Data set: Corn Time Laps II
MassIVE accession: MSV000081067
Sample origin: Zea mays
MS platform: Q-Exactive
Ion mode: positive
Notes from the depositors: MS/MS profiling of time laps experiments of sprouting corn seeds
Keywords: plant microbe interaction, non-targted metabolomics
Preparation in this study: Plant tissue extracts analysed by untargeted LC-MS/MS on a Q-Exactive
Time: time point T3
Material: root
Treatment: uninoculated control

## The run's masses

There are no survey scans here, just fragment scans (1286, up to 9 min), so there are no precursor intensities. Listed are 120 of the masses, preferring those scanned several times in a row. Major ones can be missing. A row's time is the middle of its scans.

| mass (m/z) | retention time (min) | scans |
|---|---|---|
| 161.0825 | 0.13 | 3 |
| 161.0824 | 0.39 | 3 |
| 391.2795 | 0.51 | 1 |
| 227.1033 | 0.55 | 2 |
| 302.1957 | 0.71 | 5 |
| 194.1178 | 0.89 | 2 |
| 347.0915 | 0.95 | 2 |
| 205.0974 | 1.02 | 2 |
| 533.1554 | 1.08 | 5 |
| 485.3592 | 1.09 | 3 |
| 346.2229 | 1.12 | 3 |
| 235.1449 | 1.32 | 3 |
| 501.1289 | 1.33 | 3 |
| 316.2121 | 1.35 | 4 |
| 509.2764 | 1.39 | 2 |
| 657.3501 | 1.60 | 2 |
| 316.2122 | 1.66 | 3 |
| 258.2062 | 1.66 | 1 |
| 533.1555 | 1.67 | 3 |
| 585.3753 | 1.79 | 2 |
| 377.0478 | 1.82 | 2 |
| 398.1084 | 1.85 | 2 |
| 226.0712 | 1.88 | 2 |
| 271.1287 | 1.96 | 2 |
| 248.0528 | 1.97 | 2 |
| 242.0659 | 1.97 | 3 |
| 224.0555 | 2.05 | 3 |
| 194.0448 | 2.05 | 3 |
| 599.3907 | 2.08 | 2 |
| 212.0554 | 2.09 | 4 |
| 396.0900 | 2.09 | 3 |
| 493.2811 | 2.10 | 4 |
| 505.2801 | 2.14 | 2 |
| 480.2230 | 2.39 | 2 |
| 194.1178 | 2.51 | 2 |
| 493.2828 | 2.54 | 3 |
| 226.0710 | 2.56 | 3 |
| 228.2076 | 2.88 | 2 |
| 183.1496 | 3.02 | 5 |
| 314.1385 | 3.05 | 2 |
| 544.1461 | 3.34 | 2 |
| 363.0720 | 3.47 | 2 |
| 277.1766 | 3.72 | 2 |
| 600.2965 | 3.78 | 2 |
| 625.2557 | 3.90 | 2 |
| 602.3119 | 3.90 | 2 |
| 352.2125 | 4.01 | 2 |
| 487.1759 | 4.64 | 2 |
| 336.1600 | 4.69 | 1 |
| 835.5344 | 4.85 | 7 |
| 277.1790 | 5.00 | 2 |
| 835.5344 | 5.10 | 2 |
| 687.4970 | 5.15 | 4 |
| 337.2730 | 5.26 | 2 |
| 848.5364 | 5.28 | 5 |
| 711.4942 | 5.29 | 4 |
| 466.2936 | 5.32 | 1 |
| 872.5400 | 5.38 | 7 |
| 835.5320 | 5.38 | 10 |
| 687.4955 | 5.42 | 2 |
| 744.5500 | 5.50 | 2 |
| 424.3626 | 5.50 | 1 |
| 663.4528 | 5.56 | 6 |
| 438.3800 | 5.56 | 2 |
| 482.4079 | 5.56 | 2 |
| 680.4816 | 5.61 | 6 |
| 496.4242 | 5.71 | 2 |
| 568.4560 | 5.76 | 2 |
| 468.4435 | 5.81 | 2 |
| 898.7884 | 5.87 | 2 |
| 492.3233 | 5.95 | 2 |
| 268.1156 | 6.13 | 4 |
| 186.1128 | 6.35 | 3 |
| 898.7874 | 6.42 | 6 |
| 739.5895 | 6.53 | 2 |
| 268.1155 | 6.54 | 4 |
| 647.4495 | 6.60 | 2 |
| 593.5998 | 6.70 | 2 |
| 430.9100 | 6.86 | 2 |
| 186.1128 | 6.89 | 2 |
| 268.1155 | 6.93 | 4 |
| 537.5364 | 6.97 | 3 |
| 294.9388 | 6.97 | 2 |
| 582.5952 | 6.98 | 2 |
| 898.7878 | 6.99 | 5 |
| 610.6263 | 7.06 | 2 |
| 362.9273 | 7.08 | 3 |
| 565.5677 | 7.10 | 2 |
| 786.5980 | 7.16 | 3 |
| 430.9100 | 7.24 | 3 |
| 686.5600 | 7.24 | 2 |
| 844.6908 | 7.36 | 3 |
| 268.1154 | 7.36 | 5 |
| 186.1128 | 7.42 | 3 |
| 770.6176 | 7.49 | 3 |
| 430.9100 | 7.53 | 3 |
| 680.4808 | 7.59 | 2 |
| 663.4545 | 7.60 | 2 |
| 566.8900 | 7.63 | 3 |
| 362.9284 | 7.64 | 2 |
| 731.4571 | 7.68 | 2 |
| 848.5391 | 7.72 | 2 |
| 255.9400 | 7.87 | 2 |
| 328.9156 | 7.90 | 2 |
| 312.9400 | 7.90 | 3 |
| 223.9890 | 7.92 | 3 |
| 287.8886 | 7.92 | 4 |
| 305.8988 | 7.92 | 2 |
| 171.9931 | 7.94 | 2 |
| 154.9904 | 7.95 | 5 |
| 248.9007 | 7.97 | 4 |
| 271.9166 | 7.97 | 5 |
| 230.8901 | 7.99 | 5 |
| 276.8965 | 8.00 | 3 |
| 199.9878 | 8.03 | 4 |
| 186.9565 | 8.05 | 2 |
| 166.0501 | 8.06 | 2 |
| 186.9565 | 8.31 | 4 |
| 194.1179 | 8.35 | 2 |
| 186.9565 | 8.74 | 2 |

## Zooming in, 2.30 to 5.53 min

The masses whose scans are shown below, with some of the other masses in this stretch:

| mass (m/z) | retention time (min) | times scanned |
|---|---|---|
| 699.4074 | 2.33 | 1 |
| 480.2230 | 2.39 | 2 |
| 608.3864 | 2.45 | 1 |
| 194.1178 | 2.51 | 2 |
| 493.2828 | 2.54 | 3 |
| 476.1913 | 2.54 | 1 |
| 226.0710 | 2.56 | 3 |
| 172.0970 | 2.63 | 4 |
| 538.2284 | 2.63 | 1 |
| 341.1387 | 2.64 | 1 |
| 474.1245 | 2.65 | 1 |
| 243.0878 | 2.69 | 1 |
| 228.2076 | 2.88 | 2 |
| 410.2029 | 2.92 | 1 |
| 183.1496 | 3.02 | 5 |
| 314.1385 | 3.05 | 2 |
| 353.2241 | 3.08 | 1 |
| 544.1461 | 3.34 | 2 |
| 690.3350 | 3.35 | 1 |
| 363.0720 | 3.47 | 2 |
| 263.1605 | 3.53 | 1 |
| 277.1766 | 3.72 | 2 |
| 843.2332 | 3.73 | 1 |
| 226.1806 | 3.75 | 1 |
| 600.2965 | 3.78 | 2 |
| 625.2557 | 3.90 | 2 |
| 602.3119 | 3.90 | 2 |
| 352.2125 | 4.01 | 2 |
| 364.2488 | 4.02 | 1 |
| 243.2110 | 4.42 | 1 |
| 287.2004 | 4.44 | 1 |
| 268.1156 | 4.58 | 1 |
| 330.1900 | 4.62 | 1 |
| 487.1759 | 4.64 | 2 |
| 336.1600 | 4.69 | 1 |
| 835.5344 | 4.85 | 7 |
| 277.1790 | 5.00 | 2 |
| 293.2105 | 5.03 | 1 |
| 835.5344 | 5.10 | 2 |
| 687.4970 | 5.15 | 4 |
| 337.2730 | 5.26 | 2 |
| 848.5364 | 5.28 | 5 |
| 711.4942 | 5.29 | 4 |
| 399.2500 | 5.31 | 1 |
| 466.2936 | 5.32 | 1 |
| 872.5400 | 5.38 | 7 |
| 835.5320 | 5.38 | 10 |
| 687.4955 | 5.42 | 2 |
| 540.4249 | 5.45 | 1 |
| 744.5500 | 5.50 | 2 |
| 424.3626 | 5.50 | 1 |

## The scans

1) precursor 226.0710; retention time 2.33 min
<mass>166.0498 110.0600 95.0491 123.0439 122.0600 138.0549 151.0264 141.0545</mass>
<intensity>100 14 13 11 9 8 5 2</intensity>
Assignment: Ion formula C10H12NO5+; adduct and structure open.
Annotated peaks: 166.0498: C8H8NO3+ loss of C2H4O2; 138.0549: C7H8NO2+ loss of C3H4O3; 123.0439: C7H7O2+; 122.0600: C7H8NO+; 110.0600: C6H8NO+; 95.0491: C6H7O+

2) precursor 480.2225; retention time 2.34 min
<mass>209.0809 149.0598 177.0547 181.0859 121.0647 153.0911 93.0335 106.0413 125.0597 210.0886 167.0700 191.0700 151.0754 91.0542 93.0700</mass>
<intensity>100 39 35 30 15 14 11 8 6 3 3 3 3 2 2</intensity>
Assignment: Ion C24H34NO9+, likely [M+NH4]+ of C24H30O9; structure open.
Annotated peaks: 209.0809: C11H13O4+; 181.0859: C10H13O3+; 177.0547: C10H9O3+; 153.0911: C9H13O2+; 149.0598: C9H9O2+; 125.0597: C7H9O2+; 121.0647: C8H9O+; 93.0335: C6H5O+

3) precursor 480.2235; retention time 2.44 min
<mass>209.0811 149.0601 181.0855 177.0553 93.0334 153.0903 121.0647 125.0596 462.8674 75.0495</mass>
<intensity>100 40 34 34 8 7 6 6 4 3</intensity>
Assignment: Ion C24H34NO9+, likely [M+NH4]+ of C24H30O9; structure open.
Annotated peaks: 209.0811: C11H13O4+; 181.0855: C10H13O3+; 177.0553: C10H9O3+; 153.0903: C9H13O2+; 149.0601: C9H9O2+; 125.0596: C7H9O2+; 121.0647: C8H9O+; 93.0334: C6H5O+

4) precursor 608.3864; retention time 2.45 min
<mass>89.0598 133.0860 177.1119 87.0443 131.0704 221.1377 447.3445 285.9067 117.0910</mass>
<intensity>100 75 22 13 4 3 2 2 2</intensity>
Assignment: Tentative: HO-PEG13-OH (C26H54O14, [M+NH4]+), C(COCCOCCOCCOCCOCCOCCOCCOCCOCCO)OCCOCCOCCO, or a close isomer.
Annotated peaks: 221.1377: C10H21O5+; 177.1119: C8H17O4+; 133.0860: C6H13O3+; 117.0910: C6H13O2+; 89.0598: C4H9O2+; 87.0443: C4H7O2+

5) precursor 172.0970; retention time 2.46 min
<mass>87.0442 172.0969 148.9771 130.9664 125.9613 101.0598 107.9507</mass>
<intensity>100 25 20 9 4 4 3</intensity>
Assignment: Ion formula C8H14NO3+; adduct and structure open. May be an in-source fragment.
Annotated peaks: 172.0969: C8H14NO3+ (precursor); 101.0598: C5H9O2+ loss of C3H5NO; 87.0442: C4H7O2+ loss of C4H7NO

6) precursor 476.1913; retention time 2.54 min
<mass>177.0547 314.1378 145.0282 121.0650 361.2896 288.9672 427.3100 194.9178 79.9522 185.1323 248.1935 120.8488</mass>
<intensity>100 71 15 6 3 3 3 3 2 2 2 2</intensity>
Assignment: Ion C24H30NO9+, likely [M+H]+ of C24H29NO9; structure open. Likely class: Organooxygen compounds.
Ranked candidates for C24H29NO9 [M+H]+: COc1cc(C=CC(=O)NCCc2ccc(O)cc2)ccc1OC1OC(CO)C(O)C(O)C1O 47%; N-feruloyl tyramine-4-O-glucoside, COc1cc(C=CC(=O)NCCc2ccc(OC3OC(CO)C(O)C(O)C3O)cc2)ccc1O 30%; something else 23%
Annotated peaks: 314.1378: C18H20NO4+; 177.0547: C10H9O3+; 145.0282: C9H5O2+; 121.0650: C8H9O+

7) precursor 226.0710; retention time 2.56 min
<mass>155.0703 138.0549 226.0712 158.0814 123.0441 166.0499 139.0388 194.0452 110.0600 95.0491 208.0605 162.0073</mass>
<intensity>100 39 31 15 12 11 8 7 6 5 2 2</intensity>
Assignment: Ion C10H12NO5+, likely [M+H]+ of C10H11NO5; structure open.
Annotated peaks: 226.0712: C10H12NO5+ (precursor); 194.0452: C9H8NO4+ loss of CH4O; 166.0499: C8H8NO3+ loss of C2H4O2; 155.0703: C8H11O3+ loss of C2HNO2; 139.0388: C7H7O3+ loss of C3H5NO2; 138.0549: C7H8NO2+ loss of C3H4O3; 123.0441: C7H7O2+; 110.0600: C6H8NO+; 95.0491: C6H7O+

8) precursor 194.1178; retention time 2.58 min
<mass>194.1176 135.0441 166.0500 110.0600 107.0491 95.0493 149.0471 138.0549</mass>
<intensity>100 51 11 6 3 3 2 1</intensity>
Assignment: Ion formula C11H16NO2+; adduct and structure open.
Annotated peaks: 194.1176: C11H16NO2+ (precursor); 135.0441: C8H7O2+ loss of C3H9N; 110.0600: C6H8NO+ loss of C5H8O; 107.0491: C7H7O+ loss of C4H9NO; 95.0493: C6H7O+ loss of C5H9NO

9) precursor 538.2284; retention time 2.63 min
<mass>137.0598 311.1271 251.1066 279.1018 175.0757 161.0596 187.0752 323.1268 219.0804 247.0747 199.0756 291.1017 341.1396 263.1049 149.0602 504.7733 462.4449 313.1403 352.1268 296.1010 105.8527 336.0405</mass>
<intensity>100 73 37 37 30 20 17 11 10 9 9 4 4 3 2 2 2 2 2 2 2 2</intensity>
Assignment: [M+NH4]+ of C26H32O11. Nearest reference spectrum Dehydrodiconiferyl alcohol 4-O-beta-D-glucopyranoside, COc1cc(C2Oc3c(OC)cc(C=CCO)cc3C2CO)ccc1OC1OC(CO)C(O)C(O)C1O; the fit is partial, so an isomer is as likely.
Annotated peaks: 341.1396: C20H21O5+; 311.1271: C19H19O4+; 291.1017: C19H15O3+; 279.1018: C18H15O3+; 251.1066: C17H15O2+; 247.0747: C17H11O2+; 219.0804: C16H11O+; 199.0756: C13H11O2+; 187.0752: C12H11O2+; 175.0757: C11H11O2+; 161.0596: C10H9O2+; 149.0602: C9H9O2+; 137.0598: C8H9O2+

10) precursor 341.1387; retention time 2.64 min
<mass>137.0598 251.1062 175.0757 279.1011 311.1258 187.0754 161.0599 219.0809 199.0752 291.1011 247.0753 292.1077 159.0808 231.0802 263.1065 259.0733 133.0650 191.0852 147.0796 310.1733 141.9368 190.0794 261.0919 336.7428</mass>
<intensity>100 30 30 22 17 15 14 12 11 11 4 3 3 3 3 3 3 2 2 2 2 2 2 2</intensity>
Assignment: Ion formula C20H21O5+; adduct and structure open.
Annotated peaks: 291.1011: C19H15O3+; 279.1011: C18H15O3+ loss of C2H6O2; 251.1062: C17H15O2+ loss of C3H6O3; 247.0753: C17H11O2+; 219.0809: C16H11O+; 199.0752: C13H11O2+; 187.0754: C12H11O2+; 175.0757: C11H11O2+; 161.0599: C10H9O2+; 137.0598: C8H9O2+

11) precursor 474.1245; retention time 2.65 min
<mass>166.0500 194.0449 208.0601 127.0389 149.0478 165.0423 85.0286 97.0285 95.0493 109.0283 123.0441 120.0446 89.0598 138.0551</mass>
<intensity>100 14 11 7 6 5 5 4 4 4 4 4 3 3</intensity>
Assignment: Ion formula C19H24NO13+; adduct and structure open. Likely class: Organooxygen compounds.
Annotated peaks: 208.0601: C10H10NO4+; 194.0449: C9H8NO4+; 166.0500: C8H8NO3+; 127.0389: C6H7O3+; 97.0285: C5H5O2+; 85.0286: C4H5O2+

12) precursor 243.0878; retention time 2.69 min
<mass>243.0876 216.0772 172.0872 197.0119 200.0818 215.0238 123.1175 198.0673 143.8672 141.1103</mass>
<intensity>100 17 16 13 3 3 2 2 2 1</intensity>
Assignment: C12H10N4O2, seen as [M+H]+; assigned to lumichrome, Cc1cc2nc3[nH]c(=O)[nH]c(=O)c3nc2cc1C. Likely class: Pteridines and derivatives.
Ranked candidates for C12H10N4O2 [M+H]+: lumichrome, Cc1cc2nc3[nH]c(=O)[nH]c(=O)c3nc2cc1C 92%; something else 8%
Annotated peaks: 243.0876: C12H11N4O2+ (precursor); 216.0772: C11H10N3O2+ loss of HCN; 200.0818: C11H10N3O+ loss of HNCO; 198.0673: C11H8N3O+ loss of CH3NO; 172.0872: C10H10N3+ loss of C2HNO2

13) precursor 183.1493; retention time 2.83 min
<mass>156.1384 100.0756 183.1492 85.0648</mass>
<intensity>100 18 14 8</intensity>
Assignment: Ion C10H19N2O+, likely [M+H]+ of C10H18N2O; structure open.
Annotated peaks: 183.1492: C10H19N2O+ (precursor); 156.1384: C9H18NO+ loss of HCN; 100.0756: C5H10NO+ loss of C5H9N; 85.0648: C5H9O+ loss of C5H10N2

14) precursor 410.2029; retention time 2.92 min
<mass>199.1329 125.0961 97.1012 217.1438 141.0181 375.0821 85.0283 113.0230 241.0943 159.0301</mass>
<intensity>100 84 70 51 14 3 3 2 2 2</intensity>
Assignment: Ion C17H32NO10+, likely [M+NH4]+ of C17H28O10; structure open.
Annotated peaks: 217.1438: C11H21O4+; 199.1329: C11H19O3+; 141.0181: C6H5O4+; 125.0961: C8H13O+; 97.1012: C7H13+

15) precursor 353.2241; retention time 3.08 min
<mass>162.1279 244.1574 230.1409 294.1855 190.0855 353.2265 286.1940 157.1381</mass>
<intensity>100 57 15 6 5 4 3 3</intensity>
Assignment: Ion formula C22H29N2O2+; adduct and structure open. Likely class: Oxazinanes.
Annotated peaks: 353.2265: C22H29N2O2+ (precursor); 294.1855: C20H24NO+ loss of C2H5NO; 244.1574: C15H20N2O+•; 230.1409: C14H18N2O+•; 190.0855: C11H12NO2+; 162.1279: C11H16N+

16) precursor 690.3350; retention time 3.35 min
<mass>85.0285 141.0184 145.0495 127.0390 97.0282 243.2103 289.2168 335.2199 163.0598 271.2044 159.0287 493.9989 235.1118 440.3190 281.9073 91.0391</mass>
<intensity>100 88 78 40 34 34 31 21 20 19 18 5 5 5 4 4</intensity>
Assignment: Ion C32H52NO15+, likely [M+NH4]+ of C32H48O15; structure open.
Annotated peaks: 335.2199: C20H31O4+; 289.2168: C19H29O2+; 271.2044: C19H27O+; 243.2103: C18H27+; 235.1118: C17H15O+; 163.0598: C6H11O5+; 159.0287: C6H7O5+; 145.0495: C6H9O4+; 141.0184: C6H5O4+; 127.0390: C6H7O3+; 97.0282: C5H5O2+; 85.0285: C4H5O2+

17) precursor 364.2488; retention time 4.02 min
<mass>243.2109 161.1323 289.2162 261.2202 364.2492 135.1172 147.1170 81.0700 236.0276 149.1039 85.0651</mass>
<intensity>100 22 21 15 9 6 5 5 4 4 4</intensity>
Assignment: Ion formula C21H34NO4+; adduct and structure open. Likely class: Carboxylic acids and derivatives.
Annotated peaks: 364.2492: C21H34NO4+ (precursor); 289.2162: C19H29O2+ loss of C2H5NO2; 261.2202: C18H29O+; 243.2109: C18H27+; 161.1323: C12H17+; 147.1170: C11H15+; 135.1172: C10H15+; 85.0651: C5H9O+; 81.0700: C6H9+

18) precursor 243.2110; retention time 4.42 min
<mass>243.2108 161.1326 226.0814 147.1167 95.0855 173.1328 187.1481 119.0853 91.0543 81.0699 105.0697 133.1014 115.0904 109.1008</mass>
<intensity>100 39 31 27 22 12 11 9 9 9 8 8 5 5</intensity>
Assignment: Ion formula C18H27+; adduct and structure open.
Annotated peaks: 243.2108: C18H27+ (precursor); 187.1481: C14H19+ loss of C4H8; 173.1328: C13H17+ loss of C5H10; 161.1326: C12H17+ loss of C6H10; 147.1167: C11H15+ loss of C7H12; 133.1014: C10H13+; 119.0853: C9H11+; 109.1008: C8H13+; 105.0697: C8H9+; 95.0855: C7H11+; 91.0543: C7H7+; 81.0699: C6H9+

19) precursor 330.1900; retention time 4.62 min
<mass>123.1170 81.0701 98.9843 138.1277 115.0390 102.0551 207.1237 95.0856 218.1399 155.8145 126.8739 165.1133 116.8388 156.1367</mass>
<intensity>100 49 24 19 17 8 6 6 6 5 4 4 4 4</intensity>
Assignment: Ion C16H28NO6+, likely [M+H]+ of C16H27NO6; structure open. Likely class: Fatty Acyls.
Annotated peaks: 218.1399: C10H20NO4+; 207.1237: C9H19O5+; 138.1277: C9H16N+; 123.1170: C9H15+; 115.0390: C5H7O3+; 102.0551: C4H8NO2+; 95.0856: C7H11+; 81.0701: C6H9+

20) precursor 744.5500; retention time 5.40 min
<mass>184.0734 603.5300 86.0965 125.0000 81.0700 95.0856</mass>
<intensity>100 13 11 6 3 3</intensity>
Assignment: Ion formula C41H79NO8P+; adduct and structure open. Likely class: Glycerophospholipids.
Annotated peaks: 184.0734: C5H15NO4P+; 125.0000: C2H6O4P+; 86.0965: C5H12N+

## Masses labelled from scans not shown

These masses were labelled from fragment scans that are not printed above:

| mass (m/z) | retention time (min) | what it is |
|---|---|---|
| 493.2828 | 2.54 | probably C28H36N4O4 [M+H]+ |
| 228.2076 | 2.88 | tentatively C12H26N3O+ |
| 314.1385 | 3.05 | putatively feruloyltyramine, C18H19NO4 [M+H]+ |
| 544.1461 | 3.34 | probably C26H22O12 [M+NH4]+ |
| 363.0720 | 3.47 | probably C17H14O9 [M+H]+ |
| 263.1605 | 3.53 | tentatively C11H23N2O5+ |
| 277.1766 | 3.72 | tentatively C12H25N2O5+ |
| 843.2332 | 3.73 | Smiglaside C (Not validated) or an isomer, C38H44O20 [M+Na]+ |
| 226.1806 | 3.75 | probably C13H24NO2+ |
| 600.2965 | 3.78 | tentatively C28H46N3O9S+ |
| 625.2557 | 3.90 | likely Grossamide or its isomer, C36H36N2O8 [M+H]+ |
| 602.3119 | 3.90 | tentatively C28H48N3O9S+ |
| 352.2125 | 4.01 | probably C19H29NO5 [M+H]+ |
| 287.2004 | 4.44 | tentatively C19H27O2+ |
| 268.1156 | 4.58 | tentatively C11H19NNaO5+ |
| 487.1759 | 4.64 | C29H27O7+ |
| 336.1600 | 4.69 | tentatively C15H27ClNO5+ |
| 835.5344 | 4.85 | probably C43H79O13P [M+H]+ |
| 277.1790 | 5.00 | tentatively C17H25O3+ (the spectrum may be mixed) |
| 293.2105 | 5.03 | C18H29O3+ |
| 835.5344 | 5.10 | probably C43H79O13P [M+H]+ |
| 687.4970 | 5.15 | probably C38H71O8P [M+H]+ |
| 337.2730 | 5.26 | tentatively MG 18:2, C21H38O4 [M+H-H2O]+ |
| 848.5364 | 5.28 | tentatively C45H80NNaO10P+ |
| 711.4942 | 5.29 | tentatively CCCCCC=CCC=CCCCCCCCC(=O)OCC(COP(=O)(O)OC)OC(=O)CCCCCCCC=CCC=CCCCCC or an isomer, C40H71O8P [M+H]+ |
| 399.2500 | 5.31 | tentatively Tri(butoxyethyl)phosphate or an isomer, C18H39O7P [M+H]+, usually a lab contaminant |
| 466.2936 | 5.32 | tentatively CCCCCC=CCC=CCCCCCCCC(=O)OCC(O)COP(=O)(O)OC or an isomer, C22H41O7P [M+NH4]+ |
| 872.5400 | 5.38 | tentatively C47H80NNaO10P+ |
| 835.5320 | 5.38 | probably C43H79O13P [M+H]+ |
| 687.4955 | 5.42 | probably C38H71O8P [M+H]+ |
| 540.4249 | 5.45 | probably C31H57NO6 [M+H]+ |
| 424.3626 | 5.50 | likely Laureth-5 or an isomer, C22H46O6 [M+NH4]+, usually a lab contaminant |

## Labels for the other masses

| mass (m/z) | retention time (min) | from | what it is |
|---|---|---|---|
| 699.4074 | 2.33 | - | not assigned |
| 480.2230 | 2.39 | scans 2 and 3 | probably C24H30O9 [M+NH4]+ |
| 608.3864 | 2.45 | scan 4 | tentatively HO-PEG13-OH or an isomer, C26H54O14 [M+NH4]+, usually a lab contaminant |
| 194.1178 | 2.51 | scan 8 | C11H16NO2+ |
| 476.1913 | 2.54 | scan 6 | probably C24H29NO9 [M+H]+ |
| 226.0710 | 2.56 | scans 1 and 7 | probably C10H11NO5 [M+H]+ |
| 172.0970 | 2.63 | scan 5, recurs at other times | probably C8H14NO3+ (perhaps background, or a peak's tail) |
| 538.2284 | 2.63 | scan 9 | tentatively Dehydrodiconiferyl alcohol 4-O-beta-D-glucopyranoside or an isomer, C26H32O11 [M+NH4]+ |
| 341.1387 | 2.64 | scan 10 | C20H21O5+ |
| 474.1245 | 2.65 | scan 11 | C19H24NO13+ |
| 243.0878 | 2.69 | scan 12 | lumichrome, C12H10N4O2 [M+H]+ |
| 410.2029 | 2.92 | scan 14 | probably C17H28O10 [M+NH4]+ |
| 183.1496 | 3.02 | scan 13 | probably C10H18N2O [M+H]+ |
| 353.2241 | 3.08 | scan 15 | C22H29N2O2+ |
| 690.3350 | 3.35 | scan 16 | probably C32H48O15 [M+NH4]+ |
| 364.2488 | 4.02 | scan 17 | C21H34NO4+ |
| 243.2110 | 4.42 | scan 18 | C18H27+ |
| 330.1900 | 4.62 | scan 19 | probably C16H27NO6 [M+H]+ |
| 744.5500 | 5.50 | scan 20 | C41H79NO8P+ |